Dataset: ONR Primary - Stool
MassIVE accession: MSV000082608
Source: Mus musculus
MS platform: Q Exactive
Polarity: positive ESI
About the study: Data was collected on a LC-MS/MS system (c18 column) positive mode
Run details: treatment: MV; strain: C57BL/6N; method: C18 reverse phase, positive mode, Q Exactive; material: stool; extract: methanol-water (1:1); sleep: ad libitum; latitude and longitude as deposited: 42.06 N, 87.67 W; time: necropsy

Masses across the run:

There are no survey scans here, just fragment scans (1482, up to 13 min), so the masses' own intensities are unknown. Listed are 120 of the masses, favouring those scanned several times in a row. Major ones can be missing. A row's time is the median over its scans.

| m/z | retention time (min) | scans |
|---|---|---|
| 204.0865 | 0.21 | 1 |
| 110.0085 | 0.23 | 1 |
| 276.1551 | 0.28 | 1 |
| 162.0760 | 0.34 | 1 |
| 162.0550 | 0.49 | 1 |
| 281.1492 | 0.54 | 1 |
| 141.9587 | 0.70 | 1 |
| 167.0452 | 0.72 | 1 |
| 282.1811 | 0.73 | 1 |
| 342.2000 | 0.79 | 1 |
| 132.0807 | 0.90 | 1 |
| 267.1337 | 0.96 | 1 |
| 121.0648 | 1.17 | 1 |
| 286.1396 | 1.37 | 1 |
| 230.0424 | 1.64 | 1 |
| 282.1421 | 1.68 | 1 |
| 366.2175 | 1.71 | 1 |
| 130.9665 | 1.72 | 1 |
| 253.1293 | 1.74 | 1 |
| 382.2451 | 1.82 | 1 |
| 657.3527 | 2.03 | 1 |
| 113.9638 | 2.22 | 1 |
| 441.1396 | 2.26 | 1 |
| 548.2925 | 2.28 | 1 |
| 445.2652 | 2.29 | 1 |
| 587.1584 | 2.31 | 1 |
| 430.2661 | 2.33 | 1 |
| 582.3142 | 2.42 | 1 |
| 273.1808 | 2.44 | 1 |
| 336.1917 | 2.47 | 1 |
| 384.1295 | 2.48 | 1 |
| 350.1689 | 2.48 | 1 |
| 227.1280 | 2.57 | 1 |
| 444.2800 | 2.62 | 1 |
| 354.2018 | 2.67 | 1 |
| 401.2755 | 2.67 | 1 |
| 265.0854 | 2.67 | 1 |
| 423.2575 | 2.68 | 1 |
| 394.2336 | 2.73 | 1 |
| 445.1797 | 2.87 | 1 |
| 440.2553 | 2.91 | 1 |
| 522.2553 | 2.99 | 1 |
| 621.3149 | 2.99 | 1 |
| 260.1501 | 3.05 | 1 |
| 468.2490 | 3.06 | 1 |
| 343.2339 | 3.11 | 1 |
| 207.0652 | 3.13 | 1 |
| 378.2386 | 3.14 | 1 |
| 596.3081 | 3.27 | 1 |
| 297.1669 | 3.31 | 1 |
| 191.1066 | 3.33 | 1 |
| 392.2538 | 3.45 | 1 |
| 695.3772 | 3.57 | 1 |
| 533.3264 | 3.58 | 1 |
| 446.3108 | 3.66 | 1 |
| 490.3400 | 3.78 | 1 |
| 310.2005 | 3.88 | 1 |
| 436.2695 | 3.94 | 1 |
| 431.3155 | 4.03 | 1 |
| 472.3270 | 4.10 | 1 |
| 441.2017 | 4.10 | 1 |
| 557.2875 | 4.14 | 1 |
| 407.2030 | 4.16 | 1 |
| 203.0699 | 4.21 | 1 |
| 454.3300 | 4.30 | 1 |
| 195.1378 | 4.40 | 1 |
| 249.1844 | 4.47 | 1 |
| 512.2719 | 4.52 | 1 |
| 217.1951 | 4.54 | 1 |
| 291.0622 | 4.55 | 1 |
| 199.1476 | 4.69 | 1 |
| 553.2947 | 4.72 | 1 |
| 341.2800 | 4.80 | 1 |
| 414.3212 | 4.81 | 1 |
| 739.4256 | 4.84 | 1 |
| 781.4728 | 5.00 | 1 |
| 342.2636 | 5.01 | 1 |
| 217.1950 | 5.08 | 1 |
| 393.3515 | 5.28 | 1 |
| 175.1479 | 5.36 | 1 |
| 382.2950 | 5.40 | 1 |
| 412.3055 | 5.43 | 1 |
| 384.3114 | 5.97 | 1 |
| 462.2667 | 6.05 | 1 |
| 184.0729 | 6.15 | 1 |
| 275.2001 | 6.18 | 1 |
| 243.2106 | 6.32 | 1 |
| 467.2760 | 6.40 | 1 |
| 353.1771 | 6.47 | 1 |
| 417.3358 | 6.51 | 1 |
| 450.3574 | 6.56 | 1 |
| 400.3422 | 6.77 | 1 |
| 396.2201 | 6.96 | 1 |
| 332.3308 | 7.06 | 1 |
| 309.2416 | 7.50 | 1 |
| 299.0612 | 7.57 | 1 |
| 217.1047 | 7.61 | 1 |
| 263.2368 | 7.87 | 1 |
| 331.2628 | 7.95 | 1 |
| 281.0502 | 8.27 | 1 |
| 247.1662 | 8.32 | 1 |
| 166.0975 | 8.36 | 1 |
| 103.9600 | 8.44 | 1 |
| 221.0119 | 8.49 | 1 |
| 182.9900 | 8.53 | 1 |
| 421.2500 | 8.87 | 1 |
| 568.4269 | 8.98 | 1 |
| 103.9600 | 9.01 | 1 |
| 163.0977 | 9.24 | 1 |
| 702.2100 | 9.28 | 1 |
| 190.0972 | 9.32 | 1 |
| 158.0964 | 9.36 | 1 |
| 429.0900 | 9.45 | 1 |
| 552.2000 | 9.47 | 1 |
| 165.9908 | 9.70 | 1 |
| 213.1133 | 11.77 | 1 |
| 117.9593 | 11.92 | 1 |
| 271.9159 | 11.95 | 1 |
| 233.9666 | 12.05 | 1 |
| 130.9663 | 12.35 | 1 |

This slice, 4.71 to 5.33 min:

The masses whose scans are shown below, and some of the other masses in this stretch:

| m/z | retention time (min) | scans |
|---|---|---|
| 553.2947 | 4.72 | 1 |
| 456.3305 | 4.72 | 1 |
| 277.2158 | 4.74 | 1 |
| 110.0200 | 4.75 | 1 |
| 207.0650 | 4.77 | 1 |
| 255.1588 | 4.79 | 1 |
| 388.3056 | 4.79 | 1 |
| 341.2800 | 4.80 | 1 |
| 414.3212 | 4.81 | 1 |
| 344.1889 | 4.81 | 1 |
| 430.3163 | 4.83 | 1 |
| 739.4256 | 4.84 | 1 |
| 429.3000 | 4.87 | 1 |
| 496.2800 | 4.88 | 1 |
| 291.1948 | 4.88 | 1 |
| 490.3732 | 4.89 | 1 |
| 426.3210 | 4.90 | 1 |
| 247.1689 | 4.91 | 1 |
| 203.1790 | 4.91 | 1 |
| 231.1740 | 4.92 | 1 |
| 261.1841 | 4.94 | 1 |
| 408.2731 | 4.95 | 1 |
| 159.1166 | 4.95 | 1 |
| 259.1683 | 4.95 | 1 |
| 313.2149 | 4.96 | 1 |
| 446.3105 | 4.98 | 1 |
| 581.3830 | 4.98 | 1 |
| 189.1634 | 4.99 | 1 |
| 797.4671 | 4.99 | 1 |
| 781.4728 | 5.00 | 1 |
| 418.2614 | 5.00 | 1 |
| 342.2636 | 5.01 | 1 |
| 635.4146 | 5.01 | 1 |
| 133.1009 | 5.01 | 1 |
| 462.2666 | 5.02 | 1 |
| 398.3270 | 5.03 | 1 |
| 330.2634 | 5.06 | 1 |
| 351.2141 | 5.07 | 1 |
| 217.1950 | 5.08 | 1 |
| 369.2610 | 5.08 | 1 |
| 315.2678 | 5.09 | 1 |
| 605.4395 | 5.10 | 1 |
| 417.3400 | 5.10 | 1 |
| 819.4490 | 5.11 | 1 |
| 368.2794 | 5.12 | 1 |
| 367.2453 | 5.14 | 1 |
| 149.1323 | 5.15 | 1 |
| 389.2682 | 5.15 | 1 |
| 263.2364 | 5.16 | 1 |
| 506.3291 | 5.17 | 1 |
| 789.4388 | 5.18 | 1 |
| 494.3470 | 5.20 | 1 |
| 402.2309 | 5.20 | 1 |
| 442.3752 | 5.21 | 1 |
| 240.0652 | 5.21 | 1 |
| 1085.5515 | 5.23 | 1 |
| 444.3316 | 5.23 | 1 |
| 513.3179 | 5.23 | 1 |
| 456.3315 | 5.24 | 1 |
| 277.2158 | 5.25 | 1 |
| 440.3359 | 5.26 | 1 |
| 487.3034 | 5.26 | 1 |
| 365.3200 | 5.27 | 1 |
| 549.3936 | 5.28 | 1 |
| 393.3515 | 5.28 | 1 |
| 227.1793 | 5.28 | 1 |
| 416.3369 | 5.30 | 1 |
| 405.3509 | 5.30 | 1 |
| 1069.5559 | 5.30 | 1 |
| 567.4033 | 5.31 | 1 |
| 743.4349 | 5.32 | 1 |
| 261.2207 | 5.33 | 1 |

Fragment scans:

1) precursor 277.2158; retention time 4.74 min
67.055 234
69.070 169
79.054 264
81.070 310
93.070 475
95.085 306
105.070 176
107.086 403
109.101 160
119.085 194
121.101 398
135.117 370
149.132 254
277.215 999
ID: Ion formula C18H29O2+; adduct and structure open. Possibly formed in the source. (p = 1.00).
Peak assignments: m/z 67.055 C5H7+; m/z 69.070 C5H9+; m/z 79.054 C6H7+; m/z 81.070 C6H9+; m/z 93.070 C7H9+; m/z 95.085 C7H11+; m/z 105.070 C8H9+; m/z 107.086 C8H11+; m/z 109.101 C8H13+; m/z 119.085 C9H11+; m/z 121.101 C9H13+; m/z 135.117 C10H15+; m/z 149.132 C11H17+; m/z 277.215 C18H29O2+ precursor

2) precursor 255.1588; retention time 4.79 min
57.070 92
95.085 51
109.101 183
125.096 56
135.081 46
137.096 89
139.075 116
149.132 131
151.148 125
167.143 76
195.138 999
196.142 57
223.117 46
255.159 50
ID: Ion C14H23O4+, likely [M+H]+ of C14H22O4; structure open. (p = 0.91).
Peak assignments: m/z 57.070 C4H9+; m/z 95.085 C7H11+; m/z 109.101 C8H13+; m/z 125.096 C8H13O+; m/z 135.081 C9H11O+; m/z 137.096 C9H13O+; m/z 139.075 C8H11O2+; m/z 149.132 C11H17+; m/z 151.148 C11H19+; m/z 167.143 C11H19O+; m/z 195.138 C12H19O2+; m/z 255.159 C14H23O4+ precursor

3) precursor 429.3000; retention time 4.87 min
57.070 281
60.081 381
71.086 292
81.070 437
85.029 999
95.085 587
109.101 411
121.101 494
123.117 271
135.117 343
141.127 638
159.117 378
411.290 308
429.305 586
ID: Ion formula C27H41O4+; adduct and structure open. (p = 1.00).
Ranked candidates for C27H40O4 [M+H]+: CC(=O)OC1CC2C3(C)CCCC(C)(C)C3CCC2(C)C2CC=C(C=O)C(C=O)C12C, p=0.41; C=C1CCC(O)CC1=CC=C1CCCC2(C)C1CCC2C(C)CC1CC(C)(O)C(=O)O1, p=0.04; other, p=0.55
Peak assignments: m/z 57.070 C4H9+; m/z 71.086 C5H11+; m/z 81.070 C6H9+; m/z 85.029 C4H5O2+; m/z 95.085 C7H11+; m/z 109.101 C8H13+; m/z 121.101 C9H13+; m/z 123.117 C9H15+; m/z 135.117 C10H15+; m/z 141.127 C9H17O+; m/z 159.117 C12H15+; m/z 411.290 C27H39O3+

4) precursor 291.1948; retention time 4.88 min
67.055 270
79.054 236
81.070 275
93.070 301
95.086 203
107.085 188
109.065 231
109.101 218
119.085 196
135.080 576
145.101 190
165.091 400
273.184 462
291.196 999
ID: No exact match. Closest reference: FA 18:4;O ([M+H-H2O]+ 275.2006), shifted by +15.9949 (+O). Ion formula C18H27O3+. Probably an extra oxygen (hydroxylated or oxidized form); the site is not known. Treat the relationship as a lead only.
Peak assignments: m/z 67.055 C5H7+; m/z 79.054 C6H7+; m/z 81.070 C6H9+; m/z 93.070 C7H9+; m/z 95.086 C7H11+; m/z 107.085 C8H11+; m/z 109.065 C7H9O+; m/z 109.101 C8H13+; m/z 119.085 C9H11+; m/z 135.080 C9H11O+; m/z 145.101 C11H13+; m/z 165.091 C10H13O2+; m/z 273.184 C18H25O2+; m/z 291.196 C18H27O3+ precursor

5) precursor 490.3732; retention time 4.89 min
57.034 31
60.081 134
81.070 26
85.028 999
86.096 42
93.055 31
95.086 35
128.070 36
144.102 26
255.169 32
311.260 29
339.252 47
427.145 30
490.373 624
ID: Ion C26H52NO7+, likely [M+H]+ of C26H51NO7; structure open. (p = 0.73).
Ranked candidates for C26H51NO7 [M+H]+: C[N+](C)(C)CC(CC(=O)[O-])OC(=O)CCCCCCCCCCCCCCCOCC(O)CO (in silico), p=0.15; other, p=0.85
Peak assignments: m/z 60.081 C3H10N+; m/z 85.028 C4H5O2+; m/z 86.096 C5H12N+; m/z 490.373 C26H52NO7+ precursor

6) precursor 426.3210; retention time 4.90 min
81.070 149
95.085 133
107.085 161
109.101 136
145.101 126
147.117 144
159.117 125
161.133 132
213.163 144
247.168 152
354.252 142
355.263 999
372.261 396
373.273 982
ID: cholic acid, CC(CCC(=O)O)C1CCC2C3C(O)CC4CC(O)CCC4(C)C3CC(O)C12C or a close isomer (C24H40O5, [M+NH4]+). (p = 0.90). Likely class: Steroids and steroid derivatives.
Ranked candidates for C24H40O5 [M+NH4]+: cholic acid, CC(CCC(=O)O)C1CCC2C3C(O)CC4CC(O)CCC4(C)C3CC(O)C12C, p=0.25; Muricholic acid, CC(CCC(=O)O)C1CCC2C3C(O)C(O)C4CC(O)CCC4(C)C3CCC12C, p=0.10; CC(CCC(=O)O)C1CCC2C3C(O)CC4CC(O)CCC4(C)C3C(O)CC12C, p=0.06; CC(CCC(=O)O)C1CC(O)C2C3CCC4CC(O)CCC4(C)C3C(O)CC12C, p=0.05; CC(CCC(=O)O)C1C(O)CC2C3C(O)CC4CCCCC4(C)C3CC(O)C21C, p=0.05; other, p=0.49
Peak assignments: m/z 81.070 C6H9+; m/z 95.085 C7H11+; m/z 107.085 C8H11+; m/z 109.101 C8H13+; m/z 145.101 C11H13+; m/z 147.117 C11H15+; m/z 159.117 C12H15+; m/z 161.133 C12H17+; m/z 213.163 C16H21+; m/z 355.263 C24H35O2+; m/z 373.273 C24H37O3+

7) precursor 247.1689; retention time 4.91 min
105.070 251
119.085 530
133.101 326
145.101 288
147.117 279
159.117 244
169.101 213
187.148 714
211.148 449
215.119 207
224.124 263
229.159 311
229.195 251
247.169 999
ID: Ion formula C16H23O2+; adduct and structure open. (p = 1.00).
Peak assignments: m/z 105.070 C8H9+; m/z 119.085 C9H11+; m/z 133.101 C10H13+; m/z 145.101 C11H13+; m/z 147.117 C11H15+; m/z 159.117 C12H15+; m/z 169.101 C13H13+; m/z 187.148 C14H19+; m/z 211.148 C16H19+; m/z 229.159 C16H21O+; m/z 247.169 C16H23O2+ precursor

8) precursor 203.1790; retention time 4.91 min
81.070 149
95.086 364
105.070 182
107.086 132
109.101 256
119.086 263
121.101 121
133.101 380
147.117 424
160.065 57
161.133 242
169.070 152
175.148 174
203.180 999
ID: Ion formula C15H23+; adduct and structure open. (p = 1.00).
Peak assignments: m/z 81.070 C6H9+; m/z 95.086 C7H11+; m/z 105.070 C8H9+; m/z 107.086 C8H11+; m/z 109.101 C8H13+; m/z 119.086 C9H11+; m/z 121.101 C9H13+; m/z 133.101 C10H13+; m/z 147.117 C11H15+; m/z 161.133 C12H17+; m/z 175.148 C13H19+; m/z 203.180 C15H23+ precursor

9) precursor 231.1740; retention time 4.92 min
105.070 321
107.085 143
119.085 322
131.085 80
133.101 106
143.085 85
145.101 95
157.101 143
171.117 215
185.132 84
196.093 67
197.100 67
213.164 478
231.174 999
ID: Ion formula C16H23O+; adduct and structure open. (p = 1.00).
Peak assignments: m/z 105.070 C8H9+; m/z 107.085 C8H11+; m/z 119.085 C9H11+; m/z 131.085 C10H11+; m/z 133.101 C10H13+; m/z 143.085 C11H11+; m/z 145.101 C11H13+; m/z 157.101 C12H13+; m/z 171.117 C13H15+; m/z 185.132 C14H17+; m/z 213.164 C16H21+; m/z 231.174 C16H23O+ precursor

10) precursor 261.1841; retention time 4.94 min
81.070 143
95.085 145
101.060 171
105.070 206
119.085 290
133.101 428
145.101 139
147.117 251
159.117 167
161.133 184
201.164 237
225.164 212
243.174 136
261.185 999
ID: Ion formula C17H25O2+; adduct and structure open. (p = 1.00).
Peak assignments: m/z 81.070 C6H9+; m/z 95.085 C7H11+; m/z 101.060 C5H9O2+; m/z 105.070 C8H9+; m/z 119.085 C9H11+; m/z 133.101 C10H13+; m/z 145.101 C11H13+; m/z 147.117 C11H15+; m/z 159.117 C12H15+; m/z 161.133 C12H17+; m/z 201.164 C15H21+; m/z 225.164 C17H21+; m/z 243.174 C17H23O+; m/z 261.185 C17H25O2+ precursor

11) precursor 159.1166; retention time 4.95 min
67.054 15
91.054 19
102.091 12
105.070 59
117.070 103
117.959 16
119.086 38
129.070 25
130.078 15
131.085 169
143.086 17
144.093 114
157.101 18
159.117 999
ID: Ion formula C12H15+; adduct and structure open. (p = 1.00).
Peak assignments: m/z 67.054 C5H7+; m/z 91.054 C7H7+; m/z 105.070 C8H9+; m/z 117.070 C9H9+; m/z 119.086 C9H11+; m/z 129.070 C10H9+; m/z 131.085 C10H11+; m/z 143.086 C11H11+; m/z 144.093 C11H12+•; m/z 159.117 C12H15+ precursor

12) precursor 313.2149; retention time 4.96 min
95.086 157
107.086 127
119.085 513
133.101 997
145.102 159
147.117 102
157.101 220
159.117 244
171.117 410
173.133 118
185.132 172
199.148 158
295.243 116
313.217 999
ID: Tentative composition C21H29O2+. (p = 0.81).
Peak assignments: m/z 95.086 C7H11+; m/z 107.086 C8H11+; m/z 119.085 C9H11+; m/z 133.101 C10H13+; m/z 145.102 C11H13+; m/z 147.117 C11H15+; m/z 157.101 C12H13+; m/z 159.117 C12H15+; m/z 171.117 C13H15+; m/z 173.133 C13H17+; m/z 185.132 C14H17+; m/z 199.148 C15H19+; m/z 313.217 C21H29O2+ precursor

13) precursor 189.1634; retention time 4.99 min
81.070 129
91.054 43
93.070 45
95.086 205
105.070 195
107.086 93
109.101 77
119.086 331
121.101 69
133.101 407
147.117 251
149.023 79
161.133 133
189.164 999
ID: Ion formula C14H21+; adduct and structure open. Possibly formed in the source. (p = 1.00).
Peak assignments: m/z 81.070 C6H9+; m/z 91.054 C7H7+; m/z 93.070 C7H9+; m/z 95.086 C7H11+; m/z 105.070 C8H9+; m/z 107.086 C8H11+; m/z 109.101 C8H13+; m/z 119.086 C9H11+; m/z 121.101 C9H13+; m/z 133.101 C10H13+; m/z 147.117 C11H15+; m/z 161.133 C12H17+; m/z 189.164 C14H21+ precursor

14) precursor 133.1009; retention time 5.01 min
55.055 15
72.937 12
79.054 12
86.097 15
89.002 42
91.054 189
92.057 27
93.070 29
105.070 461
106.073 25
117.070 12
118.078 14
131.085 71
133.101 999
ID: Ion formula C10H13+; adduct and structure open. Possibly formed in the source. (p = 1.00).
Peak assignments: m/z 91.054 C7H7+; m/z 93.070 C7H9+; m/z 105.070 C8H9+; m/z 133.101 C10H13+ precursor

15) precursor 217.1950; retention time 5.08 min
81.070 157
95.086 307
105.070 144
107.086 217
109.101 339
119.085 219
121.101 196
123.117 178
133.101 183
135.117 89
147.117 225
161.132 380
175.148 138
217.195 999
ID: Ion formula C16H25+; adduct and structure open. (p = 1.00).
Peak assignments: m/z 81.070 C6H9+; m/z 95.086 C7H11+; m/z 105.070 C8H9+; m/z 107.086 C8H11+; m/z 109.101 C8H13+; m/z 119.085 C9H11+; m/z 121.101 C9H13+; m/z 123.117 C9H15+; m/z 133.101 C10H13+; m/z 135.117 C10H15+; m/z 147.117 C11H15+; m/z 161.132 C12H17+; m/z 175.148 C13H19+; m/z 217.195 C16H25+ precursor

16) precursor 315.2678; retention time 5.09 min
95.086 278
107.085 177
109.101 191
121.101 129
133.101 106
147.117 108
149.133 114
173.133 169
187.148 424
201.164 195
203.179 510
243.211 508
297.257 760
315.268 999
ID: Ion formula C22H35O+; adduct and structure open. (p = 1.00).
Peak assignments: m/z 95.086 C7H11+; m/z 107.085 C8H11+; m/z 109.101 C8H13+; m/z 121.101 C9H13+; m/z 133.101 C10H13+; m/z 147.117 C11H15+; m/z 149.133 C11H17+; m/z 173.133 C13H17+; m/z 187.148 C14H19+; m/z 201.164 C15H21+; m/z 203.179 C15H23+; m/z 243.211 C18H27+; m/z 297.257 C22H33+; m/z 315.268 C22H35O+ precursor

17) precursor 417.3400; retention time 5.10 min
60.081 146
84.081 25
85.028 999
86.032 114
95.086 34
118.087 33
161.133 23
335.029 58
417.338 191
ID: Fragments with one fitting formula: 85.028 C4H5O2+, 60.081 C3H10N+. Possible markers: 85.028 (the acylcarnitine marker). No formula scored well. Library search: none.

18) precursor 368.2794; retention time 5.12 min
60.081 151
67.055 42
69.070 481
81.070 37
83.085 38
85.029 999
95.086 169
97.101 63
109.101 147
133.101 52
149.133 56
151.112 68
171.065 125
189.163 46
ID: Ion formula C21H38NO4+; adduct and structure open. (p = 1.00). Likely class: Fatty Acyls.
Peak assignments: m/z 60.081 C3H10N+; m/z 67.055 C5H7+; m/z 69.070 C5H9+; m/z 85.029 C4H5O2+; m/z 95.086 C7H11+; m/z 97.101 C7H13+; m/z 109.101 C8H13+; m/z 133.101 C10H13+; m/z 149.133 C11H17+; m/z 151.112 C10H15O+; m/z 171.065 C8H11O4+; m/z 189.163 C14H21+

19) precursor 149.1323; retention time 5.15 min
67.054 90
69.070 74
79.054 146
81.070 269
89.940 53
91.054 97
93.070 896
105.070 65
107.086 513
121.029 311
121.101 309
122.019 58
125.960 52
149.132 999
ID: Ion formula C11H17+; adduct and structure open. (p = 1.00).
Peak assignments: m/z 67.054 C5H7+; m/z 69.070 C5H9+; m/z 79.054 C6H7+; m/z 81.070 C6H9+; m/z 91.054 C7H7+; m/z 93.070 C7H9+; m/z 105.070 C8H9+; m/z 107.086 C8H11+; m/z 121.101 C9H13+; m/z 149.132 C11H17+ precursor

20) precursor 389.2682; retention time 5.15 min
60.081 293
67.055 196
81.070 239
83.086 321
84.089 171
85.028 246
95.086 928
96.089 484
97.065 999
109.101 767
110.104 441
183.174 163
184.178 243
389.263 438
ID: Ion formula C24H37O4+; adduct and structure open. (p = 0.92).
Peak assignments: m/z 67.055 C5H7+; m/z 81.070 C6H9+; m/z 83.086 C6H11+; m/z 85.028 C4H5O2+; m/z 95.086 C7H11+; m/z 97.065 C6H9O+; m/z 109.101 C8H13+; m/z 183.174 C12H23O+

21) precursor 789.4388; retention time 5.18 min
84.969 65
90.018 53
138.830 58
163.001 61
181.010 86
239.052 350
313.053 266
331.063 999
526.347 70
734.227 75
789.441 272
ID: Ion C41H66NaO13+, likely [M+Na]+ of C41H66O13; structure open. (p = 0.79).
Peak assignments: m/z 163.001 C6H4NaO4+; m/z 181.010 C6H6NaO5+; m/z 239.052 C9H12NaO6+; m/z 313.053 C11H14NaO9+; m/z 331.063 C11H16NaO10+; m/z 789.441 C41H66NaO13+ precursor

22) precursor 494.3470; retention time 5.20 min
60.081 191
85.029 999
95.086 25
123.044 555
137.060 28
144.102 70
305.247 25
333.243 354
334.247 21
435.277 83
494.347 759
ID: [M+H]+ of CAR 21:4;O2, C28H47NO6 (rule-based lipid annotation).
Peak assignments: m/z 60.081 C3H10N+; m/z 85.029 C4H5O2+; m/z 123.044 C7H7O2+; m/z 144.102 C7H14NO2+; m/z 333.243 C21H33O3+; m/z 494.347 C28H48NO6+ precursor

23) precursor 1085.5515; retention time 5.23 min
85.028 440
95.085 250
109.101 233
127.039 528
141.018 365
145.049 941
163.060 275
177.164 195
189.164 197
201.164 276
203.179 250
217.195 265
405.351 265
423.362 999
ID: Ion formula C54H85O22+; adduct and structure open. (p = 0.98).
Peak assignments: m/z 85.028 C4H5O2+; m/z 95.085 C7H11+; m/z 109.101 C8H13+; m/z 127.039 C6H7O3+; m/z 141.018 C6H5O4+; m/z 145.049 C6H9O4+; m/z 163.060 C6H11O5+; m/z 177.164 C13H21+; m/z 189.164 C14H21+; m/z 201.164 C15H21+; m/z 203.179 C15H23+; m/z 217.195 C16H25+; m/z 405.351 C30H45+; m/z 423.362 C30H47O+

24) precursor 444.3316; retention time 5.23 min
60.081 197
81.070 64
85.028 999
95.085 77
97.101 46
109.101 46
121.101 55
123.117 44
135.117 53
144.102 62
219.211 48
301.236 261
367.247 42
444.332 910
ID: Level 3: CAR 17:1;O2 | C24H45NO6 | [M+H]+.
Peak assignments: m/z 60.081 C3H10N+; m/z 81.070 C6H9+; m/z 85.028 C4H5O2+; m/z 95.085 C7H11+; m/z 97.101 C7H13+; m/z 109.101 C8H13+; m/z 121.101 C9H13+; m/z 123.117 C9H15+; m/z 135.117 C10H15+; m/z 144.102 C7H14NO2+; m/z 219.211 C16H27+; m/z 301.236 C17H33O4+; m/z 367.247 C21H35O5+; m/z 444.332 C24H46NO6+ precursor

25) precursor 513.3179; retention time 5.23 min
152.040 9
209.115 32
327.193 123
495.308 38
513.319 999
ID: Ion C29H46NaO6+, likely [M+Na]+ of C29H46O6; structure open. (p = 0.99).
Ranked candidates for C29H46O6 [M+Na]+: C=C(C)C(CC(O)C(C)(O)C1CCC2C3=CC(=O)C4CC(O)C(O)CC4(C)C3CCC21C)C(C)O, p=0.14; other, p=0.86
Peak assignments: m/z 209.115 C10H18NaO3+; m/z 327.193 C19H28NaO3+; m/z 495.308 C29H44NaO5+; m/z 513.319 C29H46NaO6+ precursor

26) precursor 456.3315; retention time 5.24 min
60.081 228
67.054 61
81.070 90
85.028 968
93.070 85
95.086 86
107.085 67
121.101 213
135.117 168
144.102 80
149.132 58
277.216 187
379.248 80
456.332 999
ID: Fragments are those of a acylcarnitine. Mass fits CAR 18:2;O2, C25H45NO6, as [M+H]+.
Peak assignments: m/z 60.081 C3H10N+; m/z 67.054 C5H7+; m/z 81.070 C6H9+; m/z 85.028 C4H5O2+; m/z 93.070 C7H9+; m/z 95.086 C7H11+; m/z 107.085 C8H11+; m/z 121.101 C9H13+; m/z 135.117 C10H15+; m/z 144.102 C7H14NO2+; m/z 149.132 C11H17+; m/z 277.216 C18H29O2+; m/z 379.248 C22H35O5+; m/z 456.332 C25H46NO6+ precursor

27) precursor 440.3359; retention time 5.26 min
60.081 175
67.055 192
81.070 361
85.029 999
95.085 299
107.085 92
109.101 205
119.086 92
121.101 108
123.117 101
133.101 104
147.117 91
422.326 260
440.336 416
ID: [M+H]+ of CAR 18:2;O, C25H45NO5 (rule-based lipid annotation).
Peak assignments: m/z 60.081 C3H10N+; m/z 67.055 C5H7+; m/z 81.070 C6H9+; m/z 85.029 C4H5O2+; m/z 95.085 C7H11+; m/z 107.085 C8H11+; m/z 109.101 C8H13+; m/z 119.086 C9H11+; m/z 121.101 C9H13+; m/z 123.117 C9H15+; m/z 133.101 C10H13+; m/z 147.117 C11H15+; m/z 422.326 C25H44NO4+; m/z 440.336 C25H46NO5+ precursor

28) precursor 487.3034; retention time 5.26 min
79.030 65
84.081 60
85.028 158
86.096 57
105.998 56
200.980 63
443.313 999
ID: Neutral losses: CO2 to 443.313. Fragments with one fitting formula: 86.096 C5H12N+, 85.028 C4H5O2+, 84.081 C5H10N+, 79.030 C4H3N2+. No formula scored well. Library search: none.

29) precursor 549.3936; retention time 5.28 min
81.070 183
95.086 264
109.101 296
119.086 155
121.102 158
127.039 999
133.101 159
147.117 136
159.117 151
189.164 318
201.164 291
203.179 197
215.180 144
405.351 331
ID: Ion formula C36H53O4+; adduct and structure open. (p = 0.94).
Peak assignments: m/z 81.070 C6H9+; m/z 95.086 C7H11+; m/z 109.101 C8H13+; m/z 119.086 C9H11+; m/z 121.102 C9H13+; m/z 127.039 C6H7O3+; m/z 133.101 C10H13+; m/z 147.117 C11H15+; m/z 159.117 C12H15+; m/z 189.164 C14H21+; m/z 201.164 C15H21+; m/z 203.179 C15H23+; m/z 405.351 C30H45+

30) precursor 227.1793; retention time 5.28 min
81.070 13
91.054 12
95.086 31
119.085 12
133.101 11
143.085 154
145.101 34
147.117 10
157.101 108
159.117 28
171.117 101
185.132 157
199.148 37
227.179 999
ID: Ion formula C17H23+; adduct and structure open. (p = 1.00).
Peak assignments: m/z 81.070 C6H9+; m/z 91.054 C7H7+; m/z 95.086 C7H11+; m/z 119.085 C9H11+; m/z 133.101 C10H13+; m/z 143.085 C11H11+; m/z 145.101 C11H13+; m/z 147.117 C11H15+; m/z 157.101 C12H13+; m/z 159.117 C12H15+; m/z 171.117 C13H15+; m/z 185.132 C14H17+; m/z 199.148 C15H19+; m/z 227.179 C17H23+ precursor

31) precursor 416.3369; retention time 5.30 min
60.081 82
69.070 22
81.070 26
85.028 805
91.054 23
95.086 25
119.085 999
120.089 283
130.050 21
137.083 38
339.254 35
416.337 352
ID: [M+H]+ of CAR 16:0;O, C23H45NO5 (rule-based lipid annotation).
Peak assignments: m/z 60.081 C3H10N+; m/z 85.028 C4H5O2+; m/z 119.085 C9H11+; m/z 416.337 C23H46NO5+ precursor

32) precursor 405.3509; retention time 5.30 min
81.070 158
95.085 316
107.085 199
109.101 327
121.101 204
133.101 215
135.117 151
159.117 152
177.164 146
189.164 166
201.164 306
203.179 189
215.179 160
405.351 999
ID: Ion formula C30H45+; adduct and structure open. (p = 0.98).
Peak assignments: m/z 81.070 C6H9+; m/z 95.085 C7H11+; m/z 107.085 C8H11+; m/z 109.101 C8H13+; m/z 121.101 C9H13+; m/z 133.101 C10H13+; m/z 135.117 C10H15+; m/z 159.117 C12H15+; m/z 177.164 C13H21+; m/z 189.164 C14H21+; m/z 201.164 C15H21+; m/z 203.179 C15H23+; m/z 215.179 C16H23+; m/z 405.351 C30H45+ precursor

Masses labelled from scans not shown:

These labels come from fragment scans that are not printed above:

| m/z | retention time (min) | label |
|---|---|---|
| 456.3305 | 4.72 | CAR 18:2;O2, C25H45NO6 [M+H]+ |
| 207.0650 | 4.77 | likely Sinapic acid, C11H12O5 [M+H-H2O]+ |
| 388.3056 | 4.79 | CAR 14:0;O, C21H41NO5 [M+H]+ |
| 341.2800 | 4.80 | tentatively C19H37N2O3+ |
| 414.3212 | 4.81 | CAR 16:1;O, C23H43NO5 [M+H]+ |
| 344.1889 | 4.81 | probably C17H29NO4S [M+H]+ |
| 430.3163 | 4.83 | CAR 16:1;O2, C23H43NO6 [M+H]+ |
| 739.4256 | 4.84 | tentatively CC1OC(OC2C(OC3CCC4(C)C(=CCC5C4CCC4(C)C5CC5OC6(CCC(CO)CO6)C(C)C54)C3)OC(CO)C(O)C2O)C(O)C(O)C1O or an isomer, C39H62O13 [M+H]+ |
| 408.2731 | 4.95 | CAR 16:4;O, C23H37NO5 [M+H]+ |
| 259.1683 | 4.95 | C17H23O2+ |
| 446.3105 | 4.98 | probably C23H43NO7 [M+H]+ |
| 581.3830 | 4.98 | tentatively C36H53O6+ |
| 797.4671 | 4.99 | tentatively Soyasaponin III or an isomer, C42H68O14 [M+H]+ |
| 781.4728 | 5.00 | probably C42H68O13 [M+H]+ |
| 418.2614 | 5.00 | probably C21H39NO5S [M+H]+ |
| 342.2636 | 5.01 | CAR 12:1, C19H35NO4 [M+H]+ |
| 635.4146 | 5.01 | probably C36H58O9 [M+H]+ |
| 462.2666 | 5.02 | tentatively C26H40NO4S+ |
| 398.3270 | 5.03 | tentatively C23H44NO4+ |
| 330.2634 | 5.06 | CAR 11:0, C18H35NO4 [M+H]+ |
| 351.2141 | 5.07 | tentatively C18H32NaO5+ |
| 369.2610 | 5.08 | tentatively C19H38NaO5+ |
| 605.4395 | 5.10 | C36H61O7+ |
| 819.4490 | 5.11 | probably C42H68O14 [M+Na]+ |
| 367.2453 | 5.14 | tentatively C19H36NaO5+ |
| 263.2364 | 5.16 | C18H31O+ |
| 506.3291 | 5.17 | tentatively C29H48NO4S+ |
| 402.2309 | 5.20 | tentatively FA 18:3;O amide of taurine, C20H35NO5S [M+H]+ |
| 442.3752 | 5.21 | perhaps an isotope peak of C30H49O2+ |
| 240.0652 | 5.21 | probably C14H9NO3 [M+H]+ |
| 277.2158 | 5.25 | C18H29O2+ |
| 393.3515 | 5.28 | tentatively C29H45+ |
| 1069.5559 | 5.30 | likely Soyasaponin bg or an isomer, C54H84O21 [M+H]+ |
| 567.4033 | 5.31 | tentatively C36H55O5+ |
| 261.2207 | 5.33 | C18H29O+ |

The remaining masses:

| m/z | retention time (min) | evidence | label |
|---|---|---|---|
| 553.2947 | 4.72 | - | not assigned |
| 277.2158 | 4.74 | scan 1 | C18H29O2+ |
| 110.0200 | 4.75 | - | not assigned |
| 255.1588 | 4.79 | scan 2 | probably C14H22O4 [M+H]+ |
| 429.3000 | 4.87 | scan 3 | C27H41O4+ |
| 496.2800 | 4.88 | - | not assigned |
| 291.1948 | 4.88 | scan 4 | C18H27O3+ |
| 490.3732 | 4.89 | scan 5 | probably C26H51NO7 [M+H]+ |
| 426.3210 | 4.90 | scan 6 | cholic acid or an isomer, C24H40O5 [M+NH4]+ |
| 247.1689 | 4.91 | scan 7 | C16H23O2+ |
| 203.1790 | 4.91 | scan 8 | C15H23+ |
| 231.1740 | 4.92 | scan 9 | C16H23O+ |
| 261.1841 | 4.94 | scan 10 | C17H25O2+ |
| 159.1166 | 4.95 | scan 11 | C12H15+ |
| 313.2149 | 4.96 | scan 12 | tentatively C21H29O2+ |
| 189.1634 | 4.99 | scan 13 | C14H21+ |
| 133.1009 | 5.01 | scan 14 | C10H13+ |
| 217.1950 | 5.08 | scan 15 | C16H25+ |
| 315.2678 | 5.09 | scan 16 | C22H35O+ |
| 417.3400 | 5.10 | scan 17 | not assigned |
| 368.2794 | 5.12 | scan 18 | C21H38NO4+ |
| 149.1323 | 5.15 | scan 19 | C11H17+ |
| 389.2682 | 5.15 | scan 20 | C24H37O4+ |
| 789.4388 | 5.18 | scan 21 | probably C41H66O13 [M+Na]+ |
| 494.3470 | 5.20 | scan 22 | CAR 21:4;O2, C28H47NO6 [M+H]+ |
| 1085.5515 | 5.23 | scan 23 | C54H85O22+ |
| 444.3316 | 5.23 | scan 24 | CAR 17:1;O2, C24H45NO6 [M+H]+ |
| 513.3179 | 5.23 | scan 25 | probably C29H46O6 [M+Na]+ |
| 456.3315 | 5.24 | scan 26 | CAR 18:2;O2, C25H45NO6 [M+H]+ |
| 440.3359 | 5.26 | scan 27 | CAR 18:2;O, C25H45NO5 [M+H]+ |
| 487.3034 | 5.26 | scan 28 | not assigned |
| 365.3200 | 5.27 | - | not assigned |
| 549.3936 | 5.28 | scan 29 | C36H53O4+ |
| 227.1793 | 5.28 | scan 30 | C17H23+ |
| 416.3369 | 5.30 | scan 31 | CAR 16:0;O, C23H45NO5 [M+H]+ |
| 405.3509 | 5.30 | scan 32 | C30H45+ |
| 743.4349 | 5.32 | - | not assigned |